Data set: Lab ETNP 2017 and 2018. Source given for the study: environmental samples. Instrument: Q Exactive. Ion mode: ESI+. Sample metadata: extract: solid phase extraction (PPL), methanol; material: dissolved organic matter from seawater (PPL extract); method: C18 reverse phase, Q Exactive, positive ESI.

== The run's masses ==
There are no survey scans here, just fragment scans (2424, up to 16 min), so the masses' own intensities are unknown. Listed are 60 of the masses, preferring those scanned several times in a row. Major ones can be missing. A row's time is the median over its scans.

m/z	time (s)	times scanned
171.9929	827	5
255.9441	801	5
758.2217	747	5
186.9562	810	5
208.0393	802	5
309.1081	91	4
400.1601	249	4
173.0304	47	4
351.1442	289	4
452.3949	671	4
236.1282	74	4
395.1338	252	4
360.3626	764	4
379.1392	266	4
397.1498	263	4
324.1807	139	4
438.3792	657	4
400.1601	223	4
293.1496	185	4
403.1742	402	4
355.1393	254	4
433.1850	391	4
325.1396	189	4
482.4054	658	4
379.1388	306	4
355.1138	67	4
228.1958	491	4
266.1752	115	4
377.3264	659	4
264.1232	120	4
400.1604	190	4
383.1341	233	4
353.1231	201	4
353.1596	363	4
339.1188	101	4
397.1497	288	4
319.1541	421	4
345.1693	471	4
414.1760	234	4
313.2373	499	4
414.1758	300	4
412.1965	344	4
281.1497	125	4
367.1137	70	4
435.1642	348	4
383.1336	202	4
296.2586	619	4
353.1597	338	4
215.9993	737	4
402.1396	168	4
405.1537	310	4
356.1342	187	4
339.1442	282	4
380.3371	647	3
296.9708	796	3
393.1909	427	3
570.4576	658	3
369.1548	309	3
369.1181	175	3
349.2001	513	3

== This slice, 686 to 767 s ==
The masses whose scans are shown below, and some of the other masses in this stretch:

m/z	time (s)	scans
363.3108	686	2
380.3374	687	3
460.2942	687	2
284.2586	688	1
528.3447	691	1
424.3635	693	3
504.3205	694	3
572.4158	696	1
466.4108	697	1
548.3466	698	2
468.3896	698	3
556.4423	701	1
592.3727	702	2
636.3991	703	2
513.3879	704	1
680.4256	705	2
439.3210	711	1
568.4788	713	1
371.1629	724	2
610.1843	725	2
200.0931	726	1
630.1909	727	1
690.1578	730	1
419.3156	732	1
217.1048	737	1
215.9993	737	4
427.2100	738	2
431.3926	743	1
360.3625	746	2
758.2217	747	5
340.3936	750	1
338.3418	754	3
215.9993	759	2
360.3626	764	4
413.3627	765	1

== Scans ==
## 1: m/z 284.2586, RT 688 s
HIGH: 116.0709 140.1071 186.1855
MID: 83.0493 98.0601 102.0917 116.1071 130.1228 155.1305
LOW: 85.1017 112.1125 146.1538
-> Fragment formulas: 186.1855 C11H24NO+, 140.1071 C8H14NO+, 130.1228 C7H16NO+, 116.1071 C6H14NO+, 116.0709 C5H10NO2+, 83.0493 C5H7O+. C17H34NO2+; most likely C17H33NO2 as [M+H]+. No structure assigned. Estimated probability 0.78.
Chance of each structure for C17H33NO2 [M+H]+:
  45% 2,2,6,6-tetramethyl-1-octoxypiperidin-4-one, CCCCCCCCON1C(C)(C)CC(=O)CC1(C)C
  3% 2,2,6,6-tetramethyl-1-octan-2-yloxypiperidin-4-one, CCCCCCC(C)ON1C(C)(C)CC(=O)CC1(C)C
  52% other

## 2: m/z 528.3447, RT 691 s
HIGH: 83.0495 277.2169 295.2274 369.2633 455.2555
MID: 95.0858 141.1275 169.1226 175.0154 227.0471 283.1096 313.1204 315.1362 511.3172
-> C28H51NO6P+; most likely C28H47O6P as [M+NH4]+. No structure assigned. This scan alone may not settle the call. Estimated probability 0.86.

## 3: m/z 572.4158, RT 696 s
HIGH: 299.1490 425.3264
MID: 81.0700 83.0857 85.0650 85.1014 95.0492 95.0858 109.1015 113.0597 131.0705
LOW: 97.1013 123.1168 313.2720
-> Best ion formula, uncertain: C31H58NO8+.

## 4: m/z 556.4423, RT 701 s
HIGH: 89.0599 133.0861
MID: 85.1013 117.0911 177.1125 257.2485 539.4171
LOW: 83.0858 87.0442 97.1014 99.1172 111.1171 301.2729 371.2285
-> Assigned product ions: 539.4171 C28H59O9+, 257.2485 C16H33O2+, 177.1125 C8H17O4+, 133.0861 C6H13O3+, 89.0599 C4H9O2+, 85.1013 C6H13+. The ion is C28H62NO9+. Estimated probability 1.00. Likely class: Organooxygen compounds.

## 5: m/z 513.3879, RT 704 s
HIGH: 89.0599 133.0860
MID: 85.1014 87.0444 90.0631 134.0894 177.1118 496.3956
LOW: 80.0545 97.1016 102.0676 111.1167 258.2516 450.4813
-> Fragments with one fitting formula: 133.0860 C6H13O3+, 89.0599 C4H9O2+, 87.0444 C4H7O2+, 85.1014 C6H13+. Formula: undetermined. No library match.

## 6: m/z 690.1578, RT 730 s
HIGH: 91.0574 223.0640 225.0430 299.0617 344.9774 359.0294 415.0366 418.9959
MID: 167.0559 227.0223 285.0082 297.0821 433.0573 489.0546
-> Reads as siloxane background ion. Estimated probability 0.95.

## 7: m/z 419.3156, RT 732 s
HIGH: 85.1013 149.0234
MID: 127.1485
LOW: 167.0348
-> Tentatively Diisononyl phthalate, CC(C)CCCCCCOC(=O)c1ccccc1C(=O)OCCCCCCC(C)C or a related isomer (C26H42O4, [M+H]+). Estimated probability 0.52.

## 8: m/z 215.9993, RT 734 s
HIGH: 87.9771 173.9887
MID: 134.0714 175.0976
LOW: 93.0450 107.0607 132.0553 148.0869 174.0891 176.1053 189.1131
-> Losses from the precursor: C2H2O to 173.9887. Formula: undetermined. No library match.

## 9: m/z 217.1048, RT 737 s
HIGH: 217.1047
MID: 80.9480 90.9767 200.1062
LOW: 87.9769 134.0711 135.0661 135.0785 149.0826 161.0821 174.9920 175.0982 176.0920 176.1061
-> Fragments with one fitting formula: 149.0826 C7H9N4+, 135.0661 C6H7N4+, 134.0711 C7H8N3+. Formula: undetermined. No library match.

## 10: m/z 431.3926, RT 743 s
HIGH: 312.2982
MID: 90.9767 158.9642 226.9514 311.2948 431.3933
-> The ion is C25H52NO4+. The selected precursor is its M+1 isotope peak.

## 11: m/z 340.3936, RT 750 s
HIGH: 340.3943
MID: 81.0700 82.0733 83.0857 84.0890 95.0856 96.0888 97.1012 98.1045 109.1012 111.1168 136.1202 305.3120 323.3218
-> Fragments with one fitting formula: 109.1012 C8H13+, 97.1012 C7H13+, 95.0856 C7H11+, 83.0857 C6H11+, 81.0700 C6H9+. Formula: undetermined. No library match.

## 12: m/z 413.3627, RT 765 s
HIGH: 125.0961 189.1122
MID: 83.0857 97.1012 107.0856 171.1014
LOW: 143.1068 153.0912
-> Peaks explained: 189.1122 C9H17O4+, 171.1014 C9H15O3+, 125.0961 C8H13O+, 107.0856 C8H11+, 97.1012 C7H13+, 83.0857 C6H11+. Tentatively 1-O-heptyl 10-O-octyl decanedioate, CCCCCCCCOC(=O)CCCCCCCCC(=O)OCCCCCCC or a related isomer (C25H48O4, [M+H]+). Estimated probability 0.52. Likely class: Fatty Acyls.

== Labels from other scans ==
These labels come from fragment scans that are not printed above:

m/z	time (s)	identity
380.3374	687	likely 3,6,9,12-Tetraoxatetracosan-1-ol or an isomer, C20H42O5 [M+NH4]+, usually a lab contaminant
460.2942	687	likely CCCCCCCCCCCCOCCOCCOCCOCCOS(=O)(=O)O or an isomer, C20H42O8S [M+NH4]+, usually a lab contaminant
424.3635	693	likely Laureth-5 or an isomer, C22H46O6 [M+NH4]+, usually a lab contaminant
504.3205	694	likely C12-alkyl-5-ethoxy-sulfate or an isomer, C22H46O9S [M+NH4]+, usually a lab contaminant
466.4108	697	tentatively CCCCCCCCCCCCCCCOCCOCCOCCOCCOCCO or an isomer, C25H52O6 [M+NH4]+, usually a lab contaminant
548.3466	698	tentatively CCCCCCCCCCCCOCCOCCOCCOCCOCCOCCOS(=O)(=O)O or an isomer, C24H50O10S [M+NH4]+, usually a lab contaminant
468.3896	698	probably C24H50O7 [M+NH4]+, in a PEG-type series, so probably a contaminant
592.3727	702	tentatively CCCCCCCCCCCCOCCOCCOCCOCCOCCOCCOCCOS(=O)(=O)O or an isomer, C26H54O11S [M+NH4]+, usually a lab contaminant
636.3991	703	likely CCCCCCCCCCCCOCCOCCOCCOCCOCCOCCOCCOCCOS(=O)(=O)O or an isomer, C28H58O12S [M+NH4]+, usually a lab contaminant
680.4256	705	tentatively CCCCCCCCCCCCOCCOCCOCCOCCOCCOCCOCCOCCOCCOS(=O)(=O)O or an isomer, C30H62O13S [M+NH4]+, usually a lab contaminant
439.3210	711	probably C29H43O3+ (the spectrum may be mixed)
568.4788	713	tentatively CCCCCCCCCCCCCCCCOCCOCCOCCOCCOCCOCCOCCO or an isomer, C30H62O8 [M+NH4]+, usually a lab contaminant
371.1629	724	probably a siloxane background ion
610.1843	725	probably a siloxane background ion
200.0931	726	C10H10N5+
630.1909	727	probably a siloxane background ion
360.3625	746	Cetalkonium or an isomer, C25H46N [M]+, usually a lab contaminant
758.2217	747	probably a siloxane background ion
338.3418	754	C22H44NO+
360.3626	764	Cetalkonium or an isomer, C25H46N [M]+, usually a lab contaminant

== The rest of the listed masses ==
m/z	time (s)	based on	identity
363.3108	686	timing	probably [M+H]+ of the molecule that gives 380.3374 (likely 3,6,9,12-Tetraoxatetracosan-1-ol or an isomer), usually a lab contaminant
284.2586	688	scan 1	probably C17H33NO2 [M+H]+
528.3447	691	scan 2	probably C28H47O6P [M+NH4]+
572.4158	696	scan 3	tentatively C31H58NO8+
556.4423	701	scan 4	C28H62NO9+, in a PEG-type series, so probably a contaminant
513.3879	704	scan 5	unknown
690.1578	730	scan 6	probably a siloxane background ion
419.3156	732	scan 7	tentatively Diisononyl phthalate or an isomer, C26H42O4 [M+H]+, usually a lab contaminant
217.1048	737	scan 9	unknown
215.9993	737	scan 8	unknown
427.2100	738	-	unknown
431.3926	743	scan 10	perhaps an isotope peak of C25H52NO4+
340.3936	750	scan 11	unknown
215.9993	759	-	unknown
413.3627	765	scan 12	tentatively 1-O-heptyl 10-O-octyl decanedioate or an isomer, C25H48O4 [M+H]+, usually a lab contaminant

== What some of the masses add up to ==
- At 687 s, 2 masses probably come from one molecule, likely 3,6,9,12-Tetraoxatetracosan-1-ol or an isomer (C20H42O5), usually a lab contaminant: 380.3374 [M+NH4]+ and 363.3108 [M+H]+.